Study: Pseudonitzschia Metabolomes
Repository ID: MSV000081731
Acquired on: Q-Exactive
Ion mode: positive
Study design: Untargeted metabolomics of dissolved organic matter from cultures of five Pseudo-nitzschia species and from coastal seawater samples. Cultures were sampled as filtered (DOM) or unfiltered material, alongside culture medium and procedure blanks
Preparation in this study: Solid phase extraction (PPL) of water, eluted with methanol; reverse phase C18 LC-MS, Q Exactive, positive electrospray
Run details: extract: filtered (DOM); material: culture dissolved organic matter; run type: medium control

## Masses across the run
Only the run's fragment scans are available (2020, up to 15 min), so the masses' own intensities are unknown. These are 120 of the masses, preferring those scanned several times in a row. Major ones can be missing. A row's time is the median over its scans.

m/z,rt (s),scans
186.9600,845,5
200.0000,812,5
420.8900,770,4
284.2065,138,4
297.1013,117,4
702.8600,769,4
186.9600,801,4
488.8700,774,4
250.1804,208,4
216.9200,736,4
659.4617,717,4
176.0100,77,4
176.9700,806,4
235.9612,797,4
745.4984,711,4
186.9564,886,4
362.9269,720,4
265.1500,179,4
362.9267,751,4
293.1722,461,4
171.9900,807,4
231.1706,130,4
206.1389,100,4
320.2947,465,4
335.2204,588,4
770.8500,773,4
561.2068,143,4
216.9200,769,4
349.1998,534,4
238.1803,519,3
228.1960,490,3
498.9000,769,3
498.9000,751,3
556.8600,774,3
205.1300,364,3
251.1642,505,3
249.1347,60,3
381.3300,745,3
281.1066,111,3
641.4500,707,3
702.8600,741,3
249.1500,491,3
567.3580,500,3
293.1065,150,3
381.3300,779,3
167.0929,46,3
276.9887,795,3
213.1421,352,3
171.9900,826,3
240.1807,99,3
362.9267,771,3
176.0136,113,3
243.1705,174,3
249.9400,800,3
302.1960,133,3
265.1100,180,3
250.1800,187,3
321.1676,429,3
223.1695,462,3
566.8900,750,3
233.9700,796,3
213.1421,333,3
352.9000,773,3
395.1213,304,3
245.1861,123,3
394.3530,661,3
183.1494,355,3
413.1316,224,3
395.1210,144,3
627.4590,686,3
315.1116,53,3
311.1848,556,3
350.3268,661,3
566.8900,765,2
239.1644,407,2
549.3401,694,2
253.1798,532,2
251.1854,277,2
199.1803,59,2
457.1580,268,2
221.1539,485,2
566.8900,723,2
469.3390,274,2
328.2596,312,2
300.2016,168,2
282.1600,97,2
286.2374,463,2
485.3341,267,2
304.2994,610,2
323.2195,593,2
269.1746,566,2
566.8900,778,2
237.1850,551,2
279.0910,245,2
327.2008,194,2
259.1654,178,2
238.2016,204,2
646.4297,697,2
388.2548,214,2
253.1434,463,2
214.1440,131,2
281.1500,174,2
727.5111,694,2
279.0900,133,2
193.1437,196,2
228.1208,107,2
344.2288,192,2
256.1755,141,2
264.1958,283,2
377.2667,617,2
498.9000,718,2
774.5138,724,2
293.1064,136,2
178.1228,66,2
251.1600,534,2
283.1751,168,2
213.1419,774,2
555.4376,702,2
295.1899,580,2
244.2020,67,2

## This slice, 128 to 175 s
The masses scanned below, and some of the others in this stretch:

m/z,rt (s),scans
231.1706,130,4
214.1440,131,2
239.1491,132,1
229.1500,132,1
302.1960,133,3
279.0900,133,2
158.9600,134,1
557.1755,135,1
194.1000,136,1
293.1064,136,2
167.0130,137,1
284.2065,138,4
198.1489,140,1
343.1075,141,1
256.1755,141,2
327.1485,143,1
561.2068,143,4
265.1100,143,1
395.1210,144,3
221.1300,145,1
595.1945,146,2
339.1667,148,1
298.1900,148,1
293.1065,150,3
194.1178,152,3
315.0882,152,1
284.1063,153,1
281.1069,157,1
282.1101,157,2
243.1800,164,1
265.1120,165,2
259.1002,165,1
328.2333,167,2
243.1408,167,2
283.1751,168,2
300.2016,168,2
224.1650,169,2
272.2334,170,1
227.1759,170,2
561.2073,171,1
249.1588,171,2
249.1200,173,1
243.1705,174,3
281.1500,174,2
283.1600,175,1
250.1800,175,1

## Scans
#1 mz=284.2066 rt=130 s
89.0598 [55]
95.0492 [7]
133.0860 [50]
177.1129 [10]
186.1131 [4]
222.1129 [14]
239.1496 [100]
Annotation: [M+NH4]+ of C12H26O6; best candidate, uncertain: 3,6,9,12,15-Pentaoxaheptadecan-1-ol, CCOCCOCCOCCOCCOCCO. (p = 0.53). Class: Organooxygen compounds.
Fragment ions: 89.0598 C4H9O2+ | 95.0492 C6H7O+ | 133.0860 C6H13O3+ | 186.1131 C9H16NO3+ | 239.1496 C10H23O6+
Chance of each structure for C12H26O6 [M+NH4]+: 3,6,9,12,15-Pentaoxaheptadecan-1-ol, CCOCCOCCOCCOCCOCCO 53% | something else 47%

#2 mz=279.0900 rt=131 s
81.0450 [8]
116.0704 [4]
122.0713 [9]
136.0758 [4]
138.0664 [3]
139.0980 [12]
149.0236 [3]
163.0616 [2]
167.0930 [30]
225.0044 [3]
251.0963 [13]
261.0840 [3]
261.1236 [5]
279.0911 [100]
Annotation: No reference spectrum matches. No confident formula. Losses from the precursor: CO to 251.0963. By mass alone: 167.0930 C7H11N4O+, 139.0980 C6H11N4+, 138.0664 C6H8N3O+, 136.0758 C8H10NO+, 122.0713 C6H8N3+, 81.0450 C4H5N2+.

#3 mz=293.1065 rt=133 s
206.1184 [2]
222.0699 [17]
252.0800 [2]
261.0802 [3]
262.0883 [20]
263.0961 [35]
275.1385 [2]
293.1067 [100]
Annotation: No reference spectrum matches. Formula candidates: C13H17N4O2S+, score 0.60. If right, neutral C13H16N4O2S, [M+H]+. Assuming C13H17N4O2S+: peaks explained: 263.0961 C12H15N4OS+, 261.0802 C12H13N4OS+, 252.0800 C11H14N3O2S+, 222.0699 C10H12N3OS+, 206.1184 C12H16NO2+. Losses from the precursor: CH2O to 263.0961.

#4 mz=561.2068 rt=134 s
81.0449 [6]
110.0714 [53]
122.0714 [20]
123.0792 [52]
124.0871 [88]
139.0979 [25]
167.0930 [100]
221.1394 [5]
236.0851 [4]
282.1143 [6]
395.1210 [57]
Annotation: Ion formula probably C24H33N8O4S2+. Another ion of the same compound would help confirm this. (p = 0.51).
Fragment ions: 81.0449 C4H5N2+ | 110.0714 C5H8N3+ | 122.0714 C6H8N3+ | 123.0792 C6H9N3+• | 124.0871 C6H10N3+ | 139.0979 C6H11N4+ | 167.0930 C7H11N4O+ | 236.0851 C11H14N3OS+ | 282.1143 C10H16N7OS+

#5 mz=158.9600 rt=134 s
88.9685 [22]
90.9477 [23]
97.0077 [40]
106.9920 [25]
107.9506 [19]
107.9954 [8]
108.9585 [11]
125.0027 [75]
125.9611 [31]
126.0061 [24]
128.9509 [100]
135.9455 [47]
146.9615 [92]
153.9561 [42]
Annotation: Reads as inorganic or metal-containing ion. (p = 0.80)

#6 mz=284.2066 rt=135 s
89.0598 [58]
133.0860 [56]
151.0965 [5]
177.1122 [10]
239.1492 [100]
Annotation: [M+NH4]+ of C12H26O6; best candidate, uncertain: 3,6,9,12,15-Pentaoxaheptadecan-1-ol, CCOCCOCCOCCOCCOCCO. (p = 0.55).
Fragment ions: 89.0598 C4H9O2+ | 133.0860 C6H13O3+ | 151.0965 C6H15O4+ | 239.1492 C10H23O6+
Chance of each structure for C12H26O6 [M+NH4]+: 3,6,9,12,15-Pentaoxaheptadecan-1-ol, CCOCCOCCOCCOCCOCCO 55% | something else 45%

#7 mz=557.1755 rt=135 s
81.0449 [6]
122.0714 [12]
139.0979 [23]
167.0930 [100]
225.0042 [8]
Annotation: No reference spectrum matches. Formula candidates: C26H26N6NaO7+, score 0.10. By mass alone: 167.0930 C7H11N4O+, 139.0979 C6H11N4+, 122.0714 C6H8N3+, 81.0449 C4H5N2+.

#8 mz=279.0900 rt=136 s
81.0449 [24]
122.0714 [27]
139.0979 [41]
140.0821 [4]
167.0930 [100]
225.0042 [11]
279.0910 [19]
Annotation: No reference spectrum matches. No confident formula. By mass alone: 167.0930 C7H11N4O+, 139.0979 C6H11N4+, 122.0714 C6H8N3+, 81.0449 C4H5N2+.

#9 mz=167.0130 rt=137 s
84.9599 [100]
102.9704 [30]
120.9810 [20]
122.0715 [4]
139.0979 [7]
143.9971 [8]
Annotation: Reads as inorganic or metal-containing ion. (p = 0.80)

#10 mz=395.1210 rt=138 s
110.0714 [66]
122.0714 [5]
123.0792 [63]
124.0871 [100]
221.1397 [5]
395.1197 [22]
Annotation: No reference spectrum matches. Formula candidates: C17H23N4O3S2+, score 0.49. By mass alone: 124.0871 C6H10N3+, 110.0714 C5H8N3+. Possible markers: 110.0714 (histidine immonium).

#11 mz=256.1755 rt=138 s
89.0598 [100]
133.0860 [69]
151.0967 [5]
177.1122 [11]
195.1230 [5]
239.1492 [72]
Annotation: [M+NH4]+ of C10H22O6: pentaethylene glycol, OCCOCCOCCOCCOCCO. (p = 0.91).
Fragment ions: 89.0598 C4H9O2+ (piece *CCOCCO) | 133.0860 C6H13O3+ (piece *CCOCCOCCO) | 151.0967 C6H15O4+ (piece *OCCOCCOCCO) | 177.1122 C8H17O4+ (piece *CCOCCOCCOCCO) | 195.1230 C8H19O5+ (piece *OCCOCCOCCOCCO) | 239.1492 C10H23O6+
Chance of each structure for C10H22O6 [M+NH4]+: pentaethylene glycol, OCCOCCOCCOCCOCCO 91% | something else 9%

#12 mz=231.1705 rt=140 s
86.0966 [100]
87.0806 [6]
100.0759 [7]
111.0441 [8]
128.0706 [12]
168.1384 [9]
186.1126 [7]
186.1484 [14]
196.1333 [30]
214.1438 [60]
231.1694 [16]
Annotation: Ion C11H23N2O3+, likely [M+H]+ of C11H22N2O3; structure open. (p = 0.72).
Fragment ions: 86.0966 C5H12N+ | 87.0806 C5H11O+ | 100.0759 C5H10NO+ | 111.0441 C6H7O2+ | 128.0706 C6H10NO2+ | 168.1384 C10H18NO+ | 186.1126 C9H16NO3+ | 186.1484 C10H20NO2+ | 196.1333 C11H18NO2+ | 214.1438 C11H20NO3+ | 231.1694 C11H23N2O3+ precursor
Chance of each structure for C11H22N2O3 [M+H]+: NC(=O)CCCCC(=O)NCCCCCO (in silico) 14% | something else 86%

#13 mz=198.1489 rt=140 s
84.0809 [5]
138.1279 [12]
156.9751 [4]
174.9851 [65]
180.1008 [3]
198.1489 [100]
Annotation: Composition C11H20NO2+; not identified further. This scan alone may not settle the call.

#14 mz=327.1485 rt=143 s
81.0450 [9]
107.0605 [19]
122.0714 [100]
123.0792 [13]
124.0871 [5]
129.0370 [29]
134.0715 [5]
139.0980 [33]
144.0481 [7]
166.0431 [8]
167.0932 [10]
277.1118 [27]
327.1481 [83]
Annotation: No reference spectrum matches. Formula candidates: C14H23N4O3S+, score 0.34. By mass alone: 167.0932 C7H11N4O+, 139.0980 C6H11N4+, 122.0714 C6H8N3+, 107.0605 C6H7N2+, 81.0450 C4H5N2+.

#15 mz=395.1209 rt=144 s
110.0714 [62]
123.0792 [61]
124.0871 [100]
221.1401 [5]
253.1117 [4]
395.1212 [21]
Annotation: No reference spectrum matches. Formula candidates: C17H23N4O3S2+, score 0.52. If right, neutral C17H22N4O3S2, [M+H]+. Assuming C17H23N4O3S2+: peaks explained: 253.1117 C11H17N4OS+, 124.0871 C6H10N3+, 110.0714 C5H8N3+.

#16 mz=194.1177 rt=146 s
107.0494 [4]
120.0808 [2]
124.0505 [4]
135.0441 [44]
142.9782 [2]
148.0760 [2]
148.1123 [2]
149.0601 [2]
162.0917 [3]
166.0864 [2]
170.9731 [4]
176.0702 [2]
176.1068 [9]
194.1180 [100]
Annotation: Ion C11H16NO2+, likely [M+H]+ of C11H15NO2; structure open. (p = 0.85).
Fragment ions: 107.0494 C7H7O+ | 120.0808 C8H10N+ | 135.0441 C8H7O2+ | 148.0760 C9H10NO+ | 148.1123 C10H14N+ | 149.0601 C9H9O2+ | 162.0917 C10H12NO+ | 166.0864 C9H12NO2+ | 176.1068 C11H14NO+ | 194.1180 C11H16NO2+ precursor
Chance of each structure for C11H15NO2 [M+H]+: 2-phenyl-2-(propylamino)acetic acid, CCCNC(C(=O)O)c1ccccc1 14% | 2-phenyl-2-(trimethylazaniumyl)acetate, C[N+](C)(C)C(C(=O)[O-])c1ccccc1 7% | something else 79%

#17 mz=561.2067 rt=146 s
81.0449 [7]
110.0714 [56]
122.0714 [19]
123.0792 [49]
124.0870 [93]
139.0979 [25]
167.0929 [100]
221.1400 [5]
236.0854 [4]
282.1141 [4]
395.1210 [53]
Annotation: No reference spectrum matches. No confident formula. By mass alone: 167.0929 C7H11N4O+, 139.0979 C6H11N4+, 124.0870 C6H10N3+, 122.0714 C6H8N3+, 110.0714 C5H8N3+, 81.0449 C4H5N2+. Possible markers: 110.0714 (histidine immonium).

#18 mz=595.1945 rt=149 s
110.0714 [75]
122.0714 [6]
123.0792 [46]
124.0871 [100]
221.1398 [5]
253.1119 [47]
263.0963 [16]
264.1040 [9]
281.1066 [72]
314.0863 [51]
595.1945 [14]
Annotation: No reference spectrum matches. No confident formula. By mass alone: 124.0871 C6H10N3+, 122.0714 C6H8N3+, 110.0714 C5H8N3+. Possible markers: 110.0714 (histidine immonium).

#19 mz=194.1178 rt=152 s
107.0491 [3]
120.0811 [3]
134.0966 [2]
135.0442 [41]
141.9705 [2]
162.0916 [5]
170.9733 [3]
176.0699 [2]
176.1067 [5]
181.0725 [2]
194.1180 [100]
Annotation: Ion C11H16NO2+, likely [M+H]+ of C11H15NO2; structure open. (p = 0.85).
Fragment ions: 107.0491 C7H7O+ | 120.0811 C8H10N+ | 134.0966 C9H12N+ | 135.0442 C8H7O2+ | 162.0916 C10H12NO+ | 176.1067 C11H14NO+ | 194.1180 C11H16NO2+ precursor
Chance of each structure for C11H15NO2 [M+H]+: 2-phenyl-2-(propylamino)acetic acid, CCCNC(C(=O)O)c1ccccc1 14% | 2-phenyl-2-(trimethylazaniumyl)acetate, C[N+](C)(C)C(C(=O)[O-])c1ccccc1 7% | something else 79%

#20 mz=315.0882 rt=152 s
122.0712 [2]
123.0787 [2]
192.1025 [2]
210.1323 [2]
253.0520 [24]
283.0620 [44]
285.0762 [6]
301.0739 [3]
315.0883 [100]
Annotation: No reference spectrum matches. No confident formula. Losses from the precursor: CH4O to 283.0620. By mass alone: 122.0712 C6H8N3+.

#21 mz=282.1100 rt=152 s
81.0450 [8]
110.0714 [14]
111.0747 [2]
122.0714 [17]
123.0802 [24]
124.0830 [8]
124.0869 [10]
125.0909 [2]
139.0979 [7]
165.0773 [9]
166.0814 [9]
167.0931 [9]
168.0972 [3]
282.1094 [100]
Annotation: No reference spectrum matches. No confident formula. By mass alone: 167.0931 C7H11N4O+, 139.0979 C6H11N4+, 124.0869 C6H10N3+, 123.0802 C8H11O+, 122.0714 C6H8N3+, 110.0714 C5H8N3+, 81.0450 C4H5N2+. Possible markers: 110.0714 (histidine immonium).

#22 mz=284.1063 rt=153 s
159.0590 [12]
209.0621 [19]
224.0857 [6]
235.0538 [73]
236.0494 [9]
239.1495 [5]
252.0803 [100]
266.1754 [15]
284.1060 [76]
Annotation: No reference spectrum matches. Formula candidates: C12H18N3O3S+, score 0.57. If right, neutral C12H17N3O3S, [M+H]+. Assuming C12H18N3O3S+: fragment formulas: 252.0803 C11H14N3O2S+, 236.0494 C10H10N3O2S+, 235.0538 C11H11N2O2S+, 224.0857 C10H14N3OS+, 159.0590 C6H11N2OS+. Losses from the precursor: CH4O to 252.0803.

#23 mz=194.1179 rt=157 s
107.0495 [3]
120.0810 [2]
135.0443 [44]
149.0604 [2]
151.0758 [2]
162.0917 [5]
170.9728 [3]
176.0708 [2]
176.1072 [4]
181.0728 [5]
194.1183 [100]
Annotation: Ion C11H16NO2+, likely [M+H]+ of C11H15NO2; structure open. (p = 0.84).
Fragment ions: 107.0495 C7H7O+ | 120.0810 C8H10N+ | 135.0443 C8H7O2+ | 149.0604 C9H9O2+ | 151.0758 C9H11O2+ | 162.0917 C10H12NO+ | 176.1072 C11H14NO+ | 194.1183 C11H16NO2+ precursor
Chance of each structure for C11H15NO2 [M+H]+: 2-phenyl-2-(propylamino)acetic acid, CCCNC(C(=O)O)c1ccccc1 14% | 2-phenyl-2-(trimethylazaniumyl)acetate, C[N+](C)(C)C(C(=O)[O-])c1ccccc1 7% | something else 79%

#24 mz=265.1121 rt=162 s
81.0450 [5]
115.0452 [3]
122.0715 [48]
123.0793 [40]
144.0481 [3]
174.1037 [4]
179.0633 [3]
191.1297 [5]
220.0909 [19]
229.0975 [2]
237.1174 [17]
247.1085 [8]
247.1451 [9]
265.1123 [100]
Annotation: Composition C12H17N4OS+; not identified further. (p = 0.93).
Fragment ions: 81.0450 C4H5N2+ | 122.0715 C6H8N3+ | 123.0793 C6H9N3+• | 144.0481 C6H10NOS+ | 174.1037 C10H12N3+ | 179.0633 C9H11N2S+ | 191.1297 C10H15N4+ | 220.0909 C11H14N3S+ | 237.1174 C11H17N4S+ | 265.1123 C12H17N4OS+ precursor

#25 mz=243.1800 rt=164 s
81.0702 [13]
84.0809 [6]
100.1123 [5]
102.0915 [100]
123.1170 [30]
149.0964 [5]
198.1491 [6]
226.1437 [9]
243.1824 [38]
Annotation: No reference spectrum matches. No confident formula. By mass alone: 102.0915 C5H12NO+, 84.0809 C5H10N+.

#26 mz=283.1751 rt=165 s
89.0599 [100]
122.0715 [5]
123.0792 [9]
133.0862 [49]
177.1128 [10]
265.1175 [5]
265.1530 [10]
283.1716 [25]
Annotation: Neutral formula C12H26O7 ([M+H]+); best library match Hexaethylene glycol, SMILES C(COCCOCCOCCO)OCCOCCO.
Fragment ions: 89.0599 C4H9O2+ (piece *CCOCCO) | 133.0862 C6H13O3+ (piece *CCOCCOCCO) | 177.1128 C8H17O4+ (piece *CCOCCOCCOCCO)

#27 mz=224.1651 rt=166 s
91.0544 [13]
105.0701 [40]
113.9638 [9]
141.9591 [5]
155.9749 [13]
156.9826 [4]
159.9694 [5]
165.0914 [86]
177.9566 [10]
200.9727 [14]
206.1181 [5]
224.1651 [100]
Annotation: Composition C13H22NO2+; not identified further. (p = 1.00).
Fragment ions: 91.0544 C7H7+ | 105.0701 C8H9+ | 165.0914 C10H13O2+ | 224.1651 C13H22NO2+ precursor

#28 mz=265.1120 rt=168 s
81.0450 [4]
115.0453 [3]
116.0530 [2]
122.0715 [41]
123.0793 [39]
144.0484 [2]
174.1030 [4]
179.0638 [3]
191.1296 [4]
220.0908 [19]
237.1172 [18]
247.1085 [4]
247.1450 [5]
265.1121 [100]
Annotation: Composition C12H17N4OS+; not identified further. (p = 0.93).
Fragment ions: 81.0450 C4H5N2+ | 116.0530 C5H10NS+ | 122.0715 C6H8N3+ | 123.0793 C6H9N3+• | 144.0484 C6H10NOS+ | 174.1030 C10H12N3+ | 179.0638 C9H11N2S+ | 191.1296 C10H15N4+ | 220.0908 C11H14N3S+ | 237.1172 C11H17N4S+ | 265.1121 C12H17N4OS+ precursor

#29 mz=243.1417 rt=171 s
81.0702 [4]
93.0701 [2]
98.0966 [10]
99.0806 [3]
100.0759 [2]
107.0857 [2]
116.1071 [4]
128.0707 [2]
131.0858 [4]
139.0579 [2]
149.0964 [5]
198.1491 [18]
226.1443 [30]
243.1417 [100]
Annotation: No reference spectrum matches. No confident formula. By mass alone: 116.1071 C6H14NO+, 107.0857 C8H11+, 100.0759 C5H10NO+, 99.0806 C6H11O+, 93.0701 C7H9+, 81.0702 C6H9+.

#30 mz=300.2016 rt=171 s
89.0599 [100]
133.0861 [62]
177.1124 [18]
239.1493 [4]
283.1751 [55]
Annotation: Comes out with scan 26, and the two masses fit one molecule, C12H26O7, as [M+H]+ there and [M+NH4]+ here. [M+NH4]+ of C12H26O7: Hexaethylene glycol, OCCOCCOCCOCCOCCOCCO. (p = 0.95).
Fragment ions: 89.0599 C4H9O2+ (piece *CCOCCO) | 133.0861 C6H13O3+ (piece *CCOCCOCCO) | 239.1493 C10H23O6+ (piece *OCCOCCOCCOCCOCCO) | 283.1751 C12H27O7+
Chance of each structure for C12H26O7 [M+NH4]+: Hexaethylene glycol, OCCOCCOCCOCCOCCOCCO 95% | something else 5%

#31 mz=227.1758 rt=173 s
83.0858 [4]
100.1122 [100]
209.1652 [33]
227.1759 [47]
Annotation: Composition C12H23N2O2+; not identified further. (p = 1.00).
Fragment ions: 83.0858 C6H11+ | 100.1122 C6H14N+ | 209.1652 C12H21N2O+ | 227.1759 C12H23N2O2+ precursor

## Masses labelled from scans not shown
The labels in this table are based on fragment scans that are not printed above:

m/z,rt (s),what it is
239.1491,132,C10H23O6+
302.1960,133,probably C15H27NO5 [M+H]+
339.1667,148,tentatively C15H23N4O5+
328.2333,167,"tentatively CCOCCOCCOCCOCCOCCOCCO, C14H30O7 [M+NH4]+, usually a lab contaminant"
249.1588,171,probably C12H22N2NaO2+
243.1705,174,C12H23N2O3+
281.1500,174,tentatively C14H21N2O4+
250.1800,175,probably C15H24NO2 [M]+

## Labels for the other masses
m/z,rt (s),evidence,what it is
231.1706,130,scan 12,probably C11H22N2O3 [M+H]+
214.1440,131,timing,probably [M+H-NH3]+ of the molecule that gives 231.1706 (C11H22N2O3)
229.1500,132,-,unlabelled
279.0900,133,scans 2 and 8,unlabelled
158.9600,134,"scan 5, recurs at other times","probably an inorganic or metal-containing ion (perhaps background, or a peak's tail)"
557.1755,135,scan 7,unlabelled
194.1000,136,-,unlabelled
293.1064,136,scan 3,unlabelled
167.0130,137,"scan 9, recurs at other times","probably an inorganic or metal-containing ion (perhaps background, or a peak's tail)"
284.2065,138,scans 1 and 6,"tentatively 3,6,9,12,15-Pentaoxaheptadecan-1-ol, C12H26O6 [M+NH4]+, usually a lab contaminant"
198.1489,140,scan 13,probably C11H20NO2+
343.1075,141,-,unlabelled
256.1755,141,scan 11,"pentaethylene glycol, C10H22O6 [M+NH4]+, usually a lab contaminant"
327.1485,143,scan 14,unlabelled
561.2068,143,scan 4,tentatively C24H33N8O4S2+
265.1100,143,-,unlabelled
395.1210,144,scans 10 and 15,unlabelled
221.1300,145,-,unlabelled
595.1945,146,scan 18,unlabelled
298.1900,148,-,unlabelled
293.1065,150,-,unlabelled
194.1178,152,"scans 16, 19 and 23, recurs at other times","probably C11H15NO2 [M+H]+ (perhaps background, or a peak's tail)"
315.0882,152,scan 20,unlabelled
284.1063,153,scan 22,unlabelled
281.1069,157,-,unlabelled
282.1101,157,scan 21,unlabelled
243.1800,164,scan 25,unlabelled
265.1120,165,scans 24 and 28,C12H17N4OS+
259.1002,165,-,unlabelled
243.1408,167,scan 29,unlabelled
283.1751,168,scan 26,"putatively Hexaethylene glycol, C12H26O7 [M+H]+, usually a lab contaminant"
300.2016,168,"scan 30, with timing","probably [M+NH4]+ of the molecule that gives 283.1751 (putatively Hexaethylene glycol), usually a lab contaminant"
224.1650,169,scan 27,C13H22NO2+
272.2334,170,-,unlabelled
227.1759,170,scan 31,C12H23N2O2+
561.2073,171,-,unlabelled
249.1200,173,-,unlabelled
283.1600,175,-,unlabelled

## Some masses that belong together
- At 130 s, 2 masses probably come from one molecule, C11H22N2O3: 231.1706 [M+H]+ and 214.1440 [M+H-NH3]+.
- At 168 s, 2 masses probably come from one molecule, putatively Hexaethylene glycol (C12H26O7), usually a lab contaminant: 283.1751 [M+H]+ and 300.2016 [M+NH4]+.